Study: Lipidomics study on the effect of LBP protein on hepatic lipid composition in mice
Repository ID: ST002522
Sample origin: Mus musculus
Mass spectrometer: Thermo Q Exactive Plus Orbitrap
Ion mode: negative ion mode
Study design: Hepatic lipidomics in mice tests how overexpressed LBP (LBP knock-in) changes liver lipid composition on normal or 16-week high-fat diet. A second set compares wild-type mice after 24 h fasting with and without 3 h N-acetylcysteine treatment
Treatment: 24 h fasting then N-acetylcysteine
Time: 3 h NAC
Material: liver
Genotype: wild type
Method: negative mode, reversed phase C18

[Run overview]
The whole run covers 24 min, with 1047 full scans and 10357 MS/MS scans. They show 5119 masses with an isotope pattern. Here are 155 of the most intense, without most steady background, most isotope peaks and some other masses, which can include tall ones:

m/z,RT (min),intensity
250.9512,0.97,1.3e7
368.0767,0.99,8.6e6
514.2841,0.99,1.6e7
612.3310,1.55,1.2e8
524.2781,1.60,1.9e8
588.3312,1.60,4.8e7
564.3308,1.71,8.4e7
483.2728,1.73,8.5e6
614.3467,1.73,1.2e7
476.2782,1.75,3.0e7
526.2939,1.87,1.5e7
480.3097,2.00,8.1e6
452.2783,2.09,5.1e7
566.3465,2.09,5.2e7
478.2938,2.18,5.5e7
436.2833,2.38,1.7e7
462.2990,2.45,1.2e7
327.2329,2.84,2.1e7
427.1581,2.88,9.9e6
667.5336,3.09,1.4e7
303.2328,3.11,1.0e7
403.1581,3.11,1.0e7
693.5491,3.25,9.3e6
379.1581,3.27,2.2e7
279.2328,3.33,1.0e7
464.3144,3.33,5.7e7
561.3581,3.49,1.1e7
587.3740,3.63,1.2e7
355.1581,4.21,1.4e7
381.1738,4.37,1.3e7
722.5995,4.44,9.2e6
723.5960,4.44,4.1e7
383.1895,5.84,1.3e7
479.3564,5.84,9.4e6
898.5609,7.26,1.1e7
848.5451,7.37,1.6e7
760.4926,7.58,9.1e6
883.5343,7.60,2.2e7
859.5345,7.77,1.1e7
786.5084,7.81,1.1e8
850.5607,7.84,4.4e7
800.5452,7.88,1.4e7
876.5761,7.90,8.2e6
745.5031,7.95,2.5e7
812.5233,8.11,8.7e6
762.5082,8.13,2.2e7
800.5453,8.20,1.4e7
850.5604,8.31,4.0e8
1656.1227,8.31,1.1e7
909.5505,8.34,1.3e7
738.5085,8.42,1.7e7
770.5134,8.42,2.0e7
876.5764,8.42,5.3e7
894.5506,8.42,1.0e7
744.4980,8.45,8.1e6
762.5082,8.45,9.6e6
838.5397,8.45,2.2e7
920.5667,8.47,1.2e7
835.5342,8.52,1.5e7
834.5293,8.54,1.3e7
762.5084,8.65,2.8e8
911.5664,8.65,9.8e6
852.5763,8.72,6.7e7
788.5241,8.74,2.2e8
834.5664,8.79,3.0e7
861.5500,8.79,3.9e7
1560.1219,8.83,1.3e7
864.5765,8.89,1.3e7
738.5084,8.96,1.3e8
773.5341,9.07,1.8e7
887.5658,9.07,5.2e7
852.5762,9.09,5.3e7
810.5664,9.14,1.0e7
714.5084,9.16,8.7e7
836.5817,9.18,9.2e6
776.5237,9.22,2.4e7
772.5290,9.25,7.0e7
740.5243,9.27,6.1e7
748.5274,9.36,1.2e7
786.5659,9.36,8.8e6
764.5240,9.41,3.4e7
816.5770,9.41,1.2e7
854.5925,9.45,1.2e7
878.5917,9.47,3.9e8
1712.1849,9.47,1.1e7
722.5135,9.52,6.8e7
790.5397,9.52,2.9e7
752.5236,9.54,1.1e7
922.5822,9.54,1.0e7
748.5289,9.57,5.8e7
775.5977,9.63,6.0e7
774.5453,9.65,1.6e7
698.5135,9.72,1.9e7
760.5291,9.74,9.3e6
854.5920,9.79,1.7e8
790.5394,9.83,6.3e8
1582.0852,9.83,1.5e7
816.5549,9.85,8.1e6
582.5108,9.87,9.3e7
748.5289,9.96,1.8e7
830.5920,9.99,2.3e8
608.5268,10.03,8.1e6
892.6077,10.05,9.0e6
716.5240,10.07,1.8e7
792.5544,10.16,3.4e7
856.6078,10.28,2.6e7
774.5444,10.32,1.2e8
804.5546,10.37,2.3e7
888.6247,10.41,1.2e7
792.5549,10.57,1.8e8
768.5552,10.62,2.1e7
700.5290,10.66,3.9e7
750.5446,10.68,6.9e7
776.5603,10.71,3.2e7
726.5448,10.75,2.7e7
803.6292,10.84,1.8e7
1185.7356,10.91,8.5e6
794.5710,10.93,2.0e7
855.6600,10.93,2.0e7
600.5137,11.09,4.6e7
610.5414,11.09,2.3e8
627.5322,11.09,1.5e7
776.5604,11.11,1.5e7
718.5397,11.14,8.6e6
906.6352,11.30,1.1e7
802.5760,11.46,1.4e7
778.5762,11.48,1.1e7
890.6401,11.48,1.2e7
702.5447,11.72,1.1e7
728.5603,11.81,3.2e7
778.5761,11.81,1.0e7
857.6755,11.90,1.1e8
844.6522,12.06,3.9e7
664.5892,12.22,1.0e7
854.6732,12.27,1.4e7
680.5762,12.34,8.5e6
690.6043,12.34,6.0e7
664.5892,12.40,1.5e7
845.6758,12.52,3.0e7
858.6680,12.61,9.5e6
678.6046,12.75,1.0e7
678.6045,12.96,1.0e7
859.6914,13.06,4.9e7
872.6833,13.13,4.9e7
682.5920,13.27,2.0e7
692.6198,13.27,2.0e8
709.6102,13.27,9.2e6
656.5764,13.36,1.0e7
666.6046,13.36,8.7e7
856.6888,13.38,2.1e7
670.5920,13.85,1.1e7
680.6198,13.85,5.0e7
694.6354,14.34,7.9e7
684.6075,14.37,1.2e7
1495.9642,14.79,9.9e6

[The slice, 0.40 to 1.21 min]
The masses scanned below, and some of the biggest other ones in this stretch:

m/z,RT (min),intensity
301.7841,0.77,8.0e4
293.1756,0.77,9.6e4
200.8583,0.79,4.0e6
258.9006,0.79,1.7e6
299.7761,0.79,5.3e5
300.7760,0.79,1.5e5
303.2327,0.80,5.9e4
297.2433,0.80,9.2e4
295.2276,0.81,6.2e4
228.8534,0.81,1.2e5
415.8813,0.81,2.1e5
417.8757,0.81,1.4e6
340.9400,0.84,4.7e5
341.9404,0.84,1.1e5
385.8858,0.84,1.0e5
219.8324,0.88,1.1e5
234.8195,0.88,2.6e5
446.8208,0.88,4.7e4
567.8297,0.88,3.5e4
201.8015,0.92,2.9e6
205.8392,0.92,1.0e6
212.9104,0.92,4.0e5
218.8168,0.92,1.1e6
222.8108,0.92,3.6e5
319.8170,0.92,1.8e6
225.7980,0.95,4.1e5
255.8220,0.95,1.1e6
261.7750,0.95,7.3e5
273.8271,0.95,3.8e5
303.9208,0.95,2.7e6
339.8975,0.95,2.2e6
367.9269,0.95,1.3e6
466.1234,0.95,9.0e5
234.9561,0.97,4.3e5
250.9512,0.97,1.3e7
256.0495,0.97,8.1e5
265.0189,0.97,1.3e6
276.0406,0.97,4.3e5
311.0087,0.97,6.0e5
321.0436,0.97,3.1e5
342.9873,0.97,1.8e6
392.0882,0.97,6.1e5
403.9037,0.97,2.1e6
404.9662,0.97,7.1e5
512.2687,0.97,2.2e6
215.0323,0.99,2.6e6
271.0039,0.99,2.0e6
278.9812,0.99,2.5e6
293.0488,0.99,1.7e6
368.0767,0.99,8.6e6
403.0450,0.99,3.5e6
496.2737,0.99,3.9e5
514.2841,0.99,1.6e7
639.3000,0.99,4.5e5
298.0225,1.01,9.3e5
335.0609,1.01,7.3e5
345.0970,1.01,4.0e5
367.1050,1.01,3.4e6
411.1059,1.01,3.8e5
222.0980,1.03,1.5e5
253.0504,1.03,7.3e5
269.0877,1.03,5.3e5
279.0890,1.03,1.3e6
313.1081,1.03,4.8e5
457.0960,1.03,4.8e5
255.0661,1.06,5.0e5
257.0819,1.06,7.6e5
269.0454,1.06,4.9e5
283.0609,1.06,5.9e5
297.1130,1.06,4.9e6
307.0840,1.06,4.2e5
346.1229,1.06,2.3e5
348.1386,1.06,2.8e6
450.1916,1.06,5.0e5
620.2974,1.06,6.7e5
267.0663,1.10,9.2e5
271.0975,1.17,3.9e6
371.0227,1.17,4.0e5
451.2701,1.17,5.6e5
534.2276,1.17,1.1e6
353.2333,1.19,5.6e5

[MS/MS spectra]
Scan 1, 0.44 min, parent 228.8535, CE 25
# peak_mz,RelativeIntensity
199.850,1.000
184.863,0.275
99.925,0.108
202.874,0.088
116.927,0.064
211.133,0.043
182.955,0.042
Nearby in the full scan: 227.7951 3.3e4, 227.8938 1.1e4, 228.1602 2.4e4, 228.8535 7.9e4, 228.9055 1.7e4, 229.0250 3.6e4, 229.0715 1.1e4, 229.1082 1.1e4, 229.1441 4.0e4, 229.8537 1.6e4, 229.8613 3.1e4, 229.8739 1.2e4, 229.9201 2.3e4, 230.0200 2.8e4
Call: Likely inorganic or metal-containing ion. Estimated probability 0.80. The spectrum may be mixed.

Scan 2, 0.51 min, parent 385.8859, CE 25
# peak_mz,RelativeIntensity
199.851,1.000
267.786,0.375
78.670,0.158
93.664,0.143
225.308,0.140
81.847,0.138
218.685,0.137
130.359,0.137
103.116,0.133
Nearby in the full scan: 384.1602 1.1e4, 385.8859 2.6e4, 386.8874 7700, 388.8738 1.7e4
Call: Likely inorganic or metal-containing ion. A better scan would help confirm this. Estimated probability 0.78.

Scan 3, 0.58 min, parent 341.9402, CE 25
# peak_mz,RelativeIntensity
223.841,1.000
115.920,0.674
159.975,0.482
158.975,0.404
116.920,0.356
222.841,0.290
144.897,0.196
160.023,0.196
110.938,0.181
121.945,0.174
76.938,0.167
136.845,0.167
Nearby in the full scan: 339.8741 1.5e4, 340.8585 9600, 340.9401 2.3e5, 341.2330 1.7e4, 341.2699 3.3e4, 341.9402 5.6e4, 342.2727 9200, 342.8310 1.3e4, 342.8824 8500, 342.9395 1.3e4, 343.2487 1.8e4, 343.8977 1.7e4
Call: Likely inorganic or metal-containing ion. Estimated probability 0.80.

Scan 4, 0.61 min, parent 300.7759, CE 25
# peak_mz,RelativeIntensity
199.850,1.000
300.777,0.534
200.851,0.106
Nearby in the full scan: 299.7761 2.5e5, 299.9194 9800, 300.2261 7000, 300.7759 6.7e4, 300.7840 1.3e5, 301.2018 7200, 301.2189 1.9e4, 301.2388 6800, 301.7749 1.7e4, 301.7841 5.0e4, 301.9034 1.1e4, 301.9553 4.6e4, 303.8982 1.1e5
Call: Likely inorganic or metal-containing ion. Estimated probability 0.65. The spectrum may be mixed.

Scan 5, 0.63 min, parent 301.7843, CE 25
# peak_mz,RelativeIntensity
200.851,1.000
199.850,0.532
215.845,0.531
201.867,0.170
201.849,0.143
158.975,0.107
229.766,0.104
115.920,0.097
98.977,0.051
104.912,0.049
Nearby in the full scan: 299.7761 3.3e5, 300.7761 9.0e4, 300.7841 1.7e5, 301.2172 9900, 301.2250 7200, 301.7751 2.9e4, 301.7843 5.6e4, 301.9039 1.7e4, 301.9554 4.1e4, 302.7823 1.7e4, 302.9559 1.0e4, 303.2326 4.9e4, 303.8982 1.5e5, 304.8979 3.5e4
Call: Likely inorganic or metal-containing ion. Estimated probability 0.80. The spectrum may be mixed.

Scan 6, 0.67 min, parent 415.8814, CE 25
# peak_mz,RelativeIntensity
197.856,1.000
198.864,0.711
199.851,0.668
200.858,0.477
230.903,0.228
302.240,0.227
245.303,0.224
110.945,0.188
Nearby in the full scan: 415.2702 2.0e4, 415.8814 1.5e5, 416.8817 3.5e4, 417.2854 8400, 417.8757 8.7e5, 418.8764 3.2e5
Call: Likely inorganic or metal-containing ion. Estimated probability 0.80.

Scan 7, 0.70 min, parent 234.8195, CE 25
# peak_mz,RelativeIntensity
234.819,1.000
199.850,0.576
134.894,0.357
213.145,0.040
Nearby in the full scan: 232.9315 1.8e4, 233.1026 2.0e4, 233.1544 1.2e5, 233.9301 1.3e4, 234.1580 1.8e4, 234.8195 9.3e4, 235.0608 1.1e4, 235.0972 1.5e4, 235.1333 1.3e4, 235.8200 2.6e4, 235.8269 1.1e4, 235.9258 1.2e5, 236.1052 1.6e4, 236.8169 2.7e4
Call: Likely inorganic or metal-containing ion. A better scan would help confirm this. Estimated probability 0.78.

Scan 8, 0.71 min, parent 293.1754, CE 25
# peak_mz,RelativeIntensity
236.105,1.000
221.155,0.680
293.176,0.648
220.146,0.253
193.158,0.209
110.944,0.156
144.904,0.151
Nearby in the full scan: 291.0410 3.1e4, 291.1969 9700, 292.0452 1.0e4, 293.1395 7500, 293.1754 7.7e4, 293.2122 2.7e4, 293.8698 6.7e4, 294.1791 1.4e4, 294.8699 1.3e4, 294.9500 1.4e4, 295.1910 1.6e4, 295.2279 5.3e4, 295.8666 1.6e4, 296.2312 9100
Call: Likely formula C17H26O4 ([M-H]-, ion C17H25O4-). Estimated probability 0.96.
Structure candidates for C17H26O4 [M-H]-, most likely first: CC(C)(C)C1=CC(O)(CCC(=O)O)C=C(C(C)(C)C)C1=O: 0.36; CCOC(=O)C1=CC(O)(C(C)(C)C)C(=O)C(C(C)(C)C)=C1: 0.04; (3,5-ditert-butyl-4-hydroxyphenyl) 3-hydroxypropanoate, CC(C)(C)c1cc(OC(=O)CCO)cc(C(C)(C)C)c1O: 0.04; not listed: 0.56
Annotated peaks: 220.146 C14H20O2-•; 221.155 C14H21O2- (loss of C3H4O2); 236.105 C13H16O4-•; 293.176 C17H25O4- (precursor)

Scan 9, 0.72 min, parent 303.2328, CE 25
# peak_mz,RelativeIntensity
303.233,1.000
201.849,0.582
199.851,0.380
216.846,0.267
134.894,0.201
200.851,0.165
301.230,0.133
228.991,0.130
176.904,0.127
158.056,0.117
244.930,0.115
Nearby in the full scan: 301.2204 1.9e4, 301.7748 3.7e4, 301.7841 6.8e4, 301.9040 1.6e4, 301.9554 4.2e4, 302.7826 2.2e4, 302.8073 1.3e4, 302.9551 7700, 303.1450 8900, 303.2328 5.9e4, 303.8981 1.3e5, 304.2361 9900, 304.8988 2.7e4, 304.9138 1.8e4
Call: Ion formula C20H31O2-; adduct and structure open. Possibly formed in the source. Some main peaks are unassigned, so the spectrum may be mixed.

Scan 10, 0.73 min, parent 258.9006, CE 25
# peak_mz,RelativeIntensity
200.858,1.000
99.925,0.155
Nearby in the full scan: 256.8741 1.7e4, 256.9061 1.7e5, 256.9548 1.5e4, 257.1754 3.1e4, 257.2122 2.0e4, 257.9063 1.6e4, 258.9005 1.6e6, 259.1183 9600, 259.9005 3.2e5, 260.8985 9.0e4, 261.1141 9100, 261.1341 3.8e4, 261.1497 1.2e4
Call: Likely inorganic or metal-containing ion. A better scan would help confirm this. Estimated probability 0.78.

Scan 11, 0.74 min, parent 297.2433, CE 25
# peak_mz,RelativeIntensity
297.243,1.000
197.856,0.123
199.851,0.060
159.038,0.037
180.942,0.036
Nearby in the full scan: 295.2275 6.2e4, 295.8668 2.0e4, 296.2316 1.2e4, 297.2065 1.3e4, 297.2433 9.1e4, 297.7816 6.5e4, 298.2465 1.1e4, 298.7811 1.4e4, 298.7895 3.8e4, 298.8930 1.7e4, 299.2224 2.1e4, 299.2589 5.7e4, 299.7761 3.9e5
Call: Ion formula probably C18H33O3-. A better scan would help confirm this.

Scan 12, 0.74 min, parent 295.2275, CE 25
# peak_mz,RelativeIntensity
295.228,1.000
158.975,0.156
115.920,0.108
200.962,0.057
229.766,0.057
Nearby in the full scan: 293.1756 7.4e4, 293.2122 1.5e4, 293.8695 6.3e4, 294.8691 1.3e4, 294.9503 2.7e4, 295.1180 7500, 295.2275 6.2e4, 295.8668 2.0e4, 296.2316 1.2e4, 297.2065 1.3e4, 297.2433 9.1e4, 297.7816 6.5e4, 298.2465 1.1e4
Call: Likely inorganic or metal-containing ion. A better scan would help confirm this. Estimated probability 0.78.

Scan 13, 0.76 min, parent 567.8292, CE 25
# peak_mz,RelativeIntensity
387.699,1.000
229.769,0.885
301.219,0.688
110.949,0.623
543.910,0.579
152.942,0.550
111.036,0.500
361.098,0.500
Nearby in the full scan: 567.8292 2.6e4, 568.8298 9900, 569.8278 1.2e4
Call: Likely inorganic or metal-containing ion. Estimated probability 0.65.

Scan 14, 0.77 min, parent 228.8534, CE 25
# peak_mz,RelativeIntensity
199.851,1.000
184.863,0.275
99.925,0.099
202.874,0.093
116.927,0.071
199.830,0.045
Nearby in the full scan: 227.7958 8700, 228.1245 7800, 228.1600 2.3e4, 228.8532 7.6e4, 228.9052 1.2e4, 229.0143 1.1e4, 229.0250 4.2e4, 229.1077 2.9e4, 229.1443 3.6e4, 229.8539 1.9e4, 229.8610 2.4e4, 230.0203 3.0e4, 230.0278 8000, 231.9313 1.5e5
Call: Likely inorganic or metal-containing ion. Estimated probability 0.80. The spectrum may be mixed.

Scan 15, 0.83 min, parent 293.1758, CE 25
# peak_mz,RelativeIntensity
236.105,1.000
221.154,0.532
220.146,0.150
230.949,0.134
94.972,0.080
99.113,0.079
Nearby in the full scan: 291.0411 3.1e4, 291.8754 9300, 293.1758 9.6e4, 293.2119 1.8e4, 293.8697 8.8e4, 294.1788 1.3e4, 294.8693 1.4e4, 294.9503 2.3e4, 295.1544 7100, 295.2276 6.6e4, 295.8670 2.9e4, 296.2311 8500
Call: Likely formula C17H26O4 ([M-H]-, ion C17H25O4-). Estimated probability 0.97.
Structure candidates for C17H26O4 [M-H]-, most likely first: CC(C)(C)C1=CC(O)(CCC(=O)O)C=C(C(C)(C)C)C1=O: 0.36; CCOC(=O)C1=CC(O)(C(C)(C)C)C(=O)C(C(C)(C)C)=C1: 0.04; (3,5-ditert-butyl-4-hydroxyphenyl) 3-hydroxypropanoate, CC(C)(C)c1cc(OC(=O)CCO)cc(C(C)(C)C)c1O: 0.04; not listed: 0.56
Annotated peaks: 220.146 C14H20O2-•; 221.154 C14H21O2- (loss of C3H4O2); 236.105 C13H16O4-•

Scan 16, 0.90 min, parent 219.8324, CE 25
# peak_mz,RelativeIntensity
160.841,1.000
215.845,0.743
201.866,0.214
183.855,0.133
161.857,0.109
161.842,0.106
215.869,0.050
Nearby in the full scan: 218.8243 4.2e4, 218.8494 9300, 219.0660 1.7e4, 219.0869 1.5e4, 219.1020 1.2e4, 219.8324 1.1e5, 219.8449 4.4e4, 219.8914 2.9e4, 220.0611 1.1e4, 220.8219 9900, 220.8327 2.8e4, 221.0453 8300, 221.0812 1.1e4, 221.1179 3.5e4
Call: Likely inorganic or metal-containing ion. Estimated probability 0.80.

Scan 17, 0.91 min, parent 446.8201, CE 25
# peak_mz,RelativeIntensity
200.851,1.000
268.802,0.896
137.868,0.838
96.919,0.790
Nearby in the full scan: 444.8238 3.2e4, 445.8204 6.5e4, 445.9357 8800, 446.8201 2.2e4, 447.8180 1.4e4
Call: Likely inorganic or metal-containing ion. Estimated probability 0.65.

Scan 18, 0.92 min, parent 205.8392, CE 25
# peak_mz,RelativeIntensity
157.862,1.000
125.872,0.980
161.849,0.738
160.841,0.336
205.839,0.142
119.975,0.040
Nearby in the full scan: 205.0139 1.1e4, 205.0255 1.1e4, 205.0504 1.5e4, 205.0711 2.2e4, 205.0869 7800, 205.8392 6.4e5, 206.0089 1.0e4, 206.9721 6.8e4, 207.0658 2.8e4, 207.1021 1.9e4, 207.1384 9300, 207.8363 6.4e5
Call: Likely inorganic or metal-containing ion. Estimated probability 0.80.

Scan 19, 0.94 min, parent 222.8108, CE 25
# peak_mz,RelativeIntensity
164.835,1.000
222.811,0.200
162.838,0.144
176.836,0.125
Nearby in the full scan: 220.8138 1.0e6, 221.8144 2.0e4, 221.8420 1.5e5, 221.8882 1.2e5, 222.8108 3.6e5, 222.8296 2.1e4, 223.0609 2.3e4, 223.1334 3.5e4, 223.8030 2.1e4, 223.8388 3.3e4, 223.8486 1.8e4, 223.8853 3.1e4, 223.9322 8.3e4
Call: Likely inorganic or metal-containing ion. Estimated probability 0.80.

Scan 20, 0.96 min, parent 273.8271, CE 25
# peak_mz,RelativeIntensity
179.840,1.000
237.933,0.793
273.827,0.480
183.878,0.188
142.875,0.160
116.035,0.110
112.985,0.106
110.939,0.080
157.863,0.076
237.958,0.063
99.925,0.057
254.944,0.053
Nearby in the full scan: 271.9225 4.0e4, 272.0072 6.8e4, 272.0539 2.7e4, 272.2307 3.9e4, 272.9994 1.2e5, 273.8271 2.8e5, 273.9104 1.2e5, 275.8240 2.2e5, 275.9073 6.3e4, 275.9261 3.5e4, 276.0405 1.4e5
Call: Likely inorganic or metal-containing ion. Estimated probability 0.65.

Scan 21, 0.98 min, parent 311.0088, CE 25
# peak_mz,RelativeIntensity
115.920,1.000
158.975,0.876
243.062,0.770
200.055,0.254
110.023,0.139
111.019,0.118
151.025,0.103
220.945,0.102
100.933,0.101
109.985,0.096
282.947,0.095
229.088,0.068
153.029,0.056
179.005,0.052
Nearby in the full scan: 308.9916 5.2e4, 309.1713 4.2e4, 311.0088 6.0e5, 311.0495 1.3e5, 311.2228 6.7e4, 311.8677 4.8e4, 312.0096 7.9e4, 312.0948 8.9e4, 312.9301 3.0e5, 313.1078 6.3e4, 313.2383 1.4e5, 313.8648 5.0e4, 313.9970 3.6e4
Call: Likely metal adduct ion. Estimated probability 0.69.

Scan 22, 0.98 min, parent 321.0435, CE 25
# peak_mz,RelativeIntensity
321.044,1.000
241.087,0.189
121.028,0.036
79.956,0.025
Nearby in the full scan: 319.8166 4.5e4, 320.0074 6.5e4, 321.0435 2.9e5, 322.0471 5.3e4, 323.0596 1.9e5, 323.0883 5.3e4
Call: Likely formula C15H14O6S ([M-H]-, ion C15H13O6S-). Estimated probability 0.99.
Structure candidates for C15H14O6S [M-H]-, most likely first: O=S(=O)(O)Oc1ccc(C2COc3cc(O)ccc3C2)cc1: 0.44; O=S(=O)(O)Oc1ccc2c(c1)OCC(c1ccc(O)cc1)C2 (in silico): 0.03; not listed: 0.53
Annotated peaks: 241.087 C15H13O3- (loss of SO3); 321.044 C15H13O6S- (precursor)

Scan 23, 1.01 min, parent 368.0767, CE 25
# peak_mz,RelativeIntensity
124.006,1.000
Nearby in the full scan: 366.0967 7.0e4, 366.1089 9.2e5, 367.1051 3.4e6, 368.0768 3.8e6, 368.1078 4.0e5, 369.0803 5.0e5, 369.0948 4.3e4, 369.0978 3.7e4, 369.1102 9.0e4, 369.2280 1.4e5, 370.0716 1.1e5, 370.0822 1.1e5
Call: Not annotated.

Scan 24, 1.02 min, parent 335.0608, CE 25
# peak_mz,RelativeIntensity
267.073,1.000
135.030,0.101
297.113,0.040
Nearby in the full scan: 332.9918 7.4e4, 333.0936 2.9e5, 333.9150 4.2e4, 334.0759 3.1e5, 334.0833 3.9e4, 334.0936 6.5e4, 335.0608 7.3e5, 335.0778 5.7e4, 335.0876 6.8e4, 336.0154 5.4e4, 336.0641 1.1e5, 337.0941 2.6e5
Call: Likely formula C10H12N4O5 ([M-H+HCOONa]-, ion C11H12N4NaO7-). This ion alone may not settle the call. Estimated probability 0.71.
Annotated peaks: 267.073 C10H11N4O5- (loss of CHNaO2)

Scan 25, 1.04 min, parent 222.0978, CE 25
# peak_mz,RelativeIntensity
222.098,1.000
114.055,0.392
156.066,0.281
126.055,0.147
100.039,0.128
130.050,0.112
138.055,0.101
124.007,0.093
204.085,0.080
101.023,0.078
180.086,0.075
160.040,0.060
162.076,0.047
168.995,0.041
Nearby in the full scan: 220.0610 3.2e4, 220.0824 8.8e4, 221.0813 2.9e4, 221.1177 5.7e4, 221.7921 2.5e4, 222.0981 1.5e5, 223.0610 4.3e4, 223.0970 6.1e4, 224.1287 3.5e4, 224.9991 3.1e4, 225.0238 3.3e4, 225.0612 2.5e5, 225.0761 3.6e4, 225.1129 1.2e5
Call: Precursor loses C2H2O to 180.086, C2H4O2 to 162.076.

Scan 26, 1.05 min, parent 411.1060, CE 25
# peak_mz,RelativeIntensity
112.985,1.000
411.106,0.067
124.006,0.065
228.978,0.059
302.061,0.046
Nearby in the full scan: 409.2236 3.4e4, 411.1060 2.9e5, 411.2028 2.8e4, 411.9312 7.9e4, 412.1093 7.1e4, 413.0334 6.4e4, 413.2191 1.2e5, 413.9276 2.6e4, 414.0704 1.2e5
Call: Tentatively Enterolactone, O=C1OCC(Cc2cccc(O)c2)C1Cc1cccc(O)c1 (C18H18O4, [M+CF3COO]-). This ion alone may not settle the call. Estimated probability 0.54.
Annotated peaks: 112.985 C2F3O2-; 411.106 C20H18F3O6- (precursor)

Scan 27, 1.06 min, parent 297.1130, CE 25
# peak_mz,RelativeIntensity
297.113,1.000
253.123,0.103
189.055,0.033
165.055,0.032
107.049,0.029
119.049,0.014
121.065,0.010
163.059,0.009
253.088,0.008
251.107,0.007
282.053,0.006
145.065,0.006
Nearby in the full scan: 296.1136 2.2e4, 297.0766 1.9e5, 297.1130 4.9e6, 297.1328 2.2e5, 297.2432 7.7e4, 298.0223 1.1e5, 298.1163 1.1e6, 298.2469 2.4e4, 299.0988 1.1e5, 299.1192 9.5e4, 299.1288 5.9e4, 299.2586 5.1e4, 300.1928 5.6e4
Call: Enterolactone, C18H18O4, [M-H]-, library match (level 2). SMILES O=C1OCC(Cc2cccc(O)c2)C1Cc1cccc(O)c1 No standard was run, so an isomer is possible.
Annotated peaks: 107.049 C7H7O- from *Cc1cccc(O)c1; 119.049 C8H7O-; 121.065 C8H9O-; 145.065 C10H9O-; 165.055 C9H9O3-; 189.055 C11H9O3-; 251.107 C17H15O2- (loss of CH2O2); 253.123 C17H17O2- (loss of CO2); 297.113 C18H17O4- (precursor)

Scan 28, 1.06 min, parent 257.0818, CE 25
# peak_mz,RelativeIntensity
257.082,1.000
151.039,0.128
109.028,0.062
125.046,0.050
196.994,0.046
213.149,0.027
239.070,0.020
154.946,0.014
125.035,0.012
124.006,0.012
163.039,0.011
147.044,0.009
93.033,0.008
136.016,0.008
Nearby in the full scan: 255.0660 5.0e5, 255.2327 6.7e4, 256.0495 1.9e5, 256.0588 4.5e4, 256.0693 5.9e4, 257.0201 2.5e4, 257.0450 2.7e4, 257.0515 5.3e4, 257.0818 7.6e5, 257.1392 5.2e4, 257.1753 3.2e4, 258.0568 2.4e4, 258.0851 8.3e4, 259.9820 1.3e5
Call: Likely formula C15H14O4 ([M-H]-, ion C15H13O4-). Estimated probability 0.98.
Annotated peaks: 109.028 C6H5O2-; 147.044 C9H7O2-; 151.039 C8H7O3-; 163.039 C9H7O3- (loss of C6H6O); 239.070 C15H11O3- (loss of H2O); 257.082 C15H13O4- (precursor)

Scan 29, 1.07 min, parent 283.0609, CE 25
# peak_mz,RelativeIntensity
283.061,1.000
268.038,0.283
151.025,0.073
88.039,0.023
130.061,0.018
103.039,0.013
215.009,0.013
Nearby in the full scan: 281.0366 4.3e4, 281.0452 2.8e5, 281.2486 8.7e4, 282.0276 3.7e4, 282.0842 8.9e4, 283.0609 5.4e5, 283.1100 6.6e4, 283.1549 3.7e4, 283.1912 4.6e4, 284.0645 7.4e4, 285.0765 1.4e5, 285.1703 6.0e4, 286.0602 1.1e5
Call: Candidate ion formulas, none certain: C16H11O5-, score 0.60. The first would be C16H12O5 as [M-H]-.

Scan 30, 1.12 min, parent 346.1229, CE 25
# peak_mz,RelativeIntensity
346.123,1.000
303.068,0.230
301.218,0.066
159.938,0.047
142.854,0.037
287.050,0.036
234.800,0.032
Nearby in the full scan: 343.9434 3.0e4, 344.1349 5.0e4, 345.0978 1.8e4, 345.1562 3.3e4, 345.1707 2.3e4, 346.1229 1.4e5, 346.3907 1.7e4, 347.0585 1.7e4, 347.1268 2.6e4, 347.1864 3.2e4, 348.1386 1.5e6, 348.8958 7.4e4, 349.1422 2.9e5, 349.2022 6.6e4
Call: Precursor loses C3H9N to 287.050. Candidate ion formulas, none certain: C17H20N3O3S-, score 0.15.

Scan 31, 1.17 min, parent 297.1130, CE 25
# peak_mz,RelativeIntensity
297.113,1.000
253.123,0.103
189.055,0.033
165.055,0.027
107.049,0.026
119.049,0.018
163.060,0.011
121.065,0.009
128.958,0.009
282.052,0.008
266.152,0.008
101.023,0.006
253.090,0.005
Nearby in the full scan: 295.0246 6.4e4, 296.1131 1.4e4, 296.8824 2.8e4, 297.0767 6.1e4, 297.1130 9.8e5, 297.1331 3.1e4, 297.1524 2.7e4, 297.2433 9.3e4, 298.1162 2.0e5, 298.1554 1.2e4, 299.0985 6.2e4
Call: Level 2: Enterolactone | C18H18O4 | [M-H]- | O=C1OCC(Cc2cccc(O)c2)C1Cc1cccc(O)c1.
Annotated peaks: 107.049 C7H7O- from *Cc1cccc(O)c1; 119.049 C8H7O-; 165.055 C9H9O3-; 189.055 C11H9O3-; 253.123 C17H17O2- (loss of CO2); 297.113 C18H17O4- (precursor)

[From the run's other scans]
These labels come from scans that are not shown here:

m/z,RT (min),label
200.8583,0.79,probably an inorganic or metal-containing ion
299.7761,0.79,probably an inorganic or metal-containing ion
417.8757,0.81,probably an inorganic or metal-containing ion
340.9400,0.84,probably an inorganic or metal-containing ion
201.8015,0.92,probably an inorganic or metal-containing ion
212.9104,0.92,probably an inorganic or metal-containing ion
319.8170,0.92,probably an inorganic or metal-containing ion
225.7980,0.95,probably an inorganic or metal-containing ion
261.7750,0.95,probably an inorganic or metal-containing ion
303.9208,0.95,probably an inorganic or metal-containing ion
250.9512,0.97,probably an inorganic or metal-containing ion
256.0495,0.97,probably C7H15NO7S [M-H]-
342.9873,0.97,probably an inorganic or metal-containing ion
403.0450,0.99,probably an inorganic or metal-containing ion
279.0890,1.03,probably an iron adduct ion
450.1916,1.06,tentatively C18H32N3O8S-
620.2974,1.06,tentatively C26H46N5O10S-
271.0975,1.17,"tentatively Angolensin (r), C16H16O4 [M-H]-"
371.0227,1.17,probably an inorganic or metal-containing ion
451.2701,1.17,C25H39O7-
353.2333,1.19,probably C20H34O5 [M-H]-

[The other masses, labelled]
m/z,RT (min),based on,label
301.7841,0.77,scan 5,probably an inorganic or metal-containing ion
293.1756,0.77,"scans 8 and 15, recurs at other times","probably C17H26O4 [M-H]- (perhaps background, or a peak's tail)"
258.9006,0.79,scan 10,probably an inorganic or metal-containing ion
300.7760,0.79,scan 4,probably an inorganic or metal-containing ion
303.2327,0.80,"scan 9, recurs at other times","probably C20H31O2- (the spectrum may be mixed) (perhaps background, or a peak's tail)"
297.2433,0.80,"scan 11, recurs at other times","tentatively C18H33O3- (perhaps background, or a peak's tail)"
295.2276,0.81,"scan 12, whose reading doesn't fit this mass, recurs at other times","unknown (perhaps background, or a peak's tail)"
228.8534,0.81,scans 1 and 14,probably an inorganic or metal-containing ion
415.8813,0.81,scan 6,probably an inorganic or metal-containing ion
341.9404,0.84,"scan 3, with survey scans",probably an isotope peak of 340.9400
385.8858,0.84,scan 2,probably an inorganic or metal-containing ion
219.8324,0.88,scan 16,probably an inorganic or metal-containing ion
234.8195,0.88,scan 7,probably an inorganic or metal-containing ion
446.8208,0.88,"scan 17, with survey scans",probably an isotope peak of 443.8232
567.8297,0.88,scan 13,probably an inorganic or metal-containing ion
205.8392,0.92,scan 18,probably an inorganic or metal-containing ion
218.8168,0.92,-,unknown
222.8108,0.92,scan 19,probably an inorganic or metal-containing ion
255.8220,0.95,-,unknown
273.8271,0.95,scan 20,probably an inorganic or metal-containing ion
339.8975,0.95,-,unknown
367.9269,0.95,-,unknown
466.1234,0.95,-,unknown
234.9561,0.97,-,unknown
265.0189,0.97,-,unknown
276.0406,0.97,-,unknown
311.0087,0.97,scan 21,probably a metal adduct ion
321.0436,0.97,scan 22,probably C15H14O6S [M-H]-
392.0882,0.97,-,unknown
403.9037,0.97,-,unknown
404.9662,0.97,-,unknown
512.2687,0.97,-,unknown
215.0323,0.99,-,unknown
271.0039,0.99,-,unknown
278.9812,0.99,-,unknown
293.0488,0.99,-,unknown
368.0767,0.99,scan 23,unknown
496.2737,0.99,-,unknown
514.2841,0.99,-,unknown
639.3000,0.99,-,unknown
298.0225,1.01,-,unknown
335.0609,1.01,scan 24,probably C10H12N4O5 [M-H+HCOONa]-
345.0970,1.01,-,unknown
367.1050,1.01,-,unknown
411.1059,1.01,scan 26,"tentatively Enterolactone, C18H18O4 [M+CF3COO]-"
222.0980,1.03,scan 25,unknown
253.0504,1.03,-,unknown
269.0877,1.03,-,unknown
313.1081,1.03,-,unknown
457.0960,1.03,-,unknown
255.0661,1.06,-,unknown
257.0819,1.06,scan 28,probably C15H14O4 [M-H]-
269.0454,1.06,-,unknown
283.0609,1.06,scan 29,unknown
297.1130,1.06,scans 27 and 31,"putatively Enterolactone, C18H18O4 [M-H]-"
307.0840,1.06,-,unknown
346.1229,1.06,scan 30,unknown
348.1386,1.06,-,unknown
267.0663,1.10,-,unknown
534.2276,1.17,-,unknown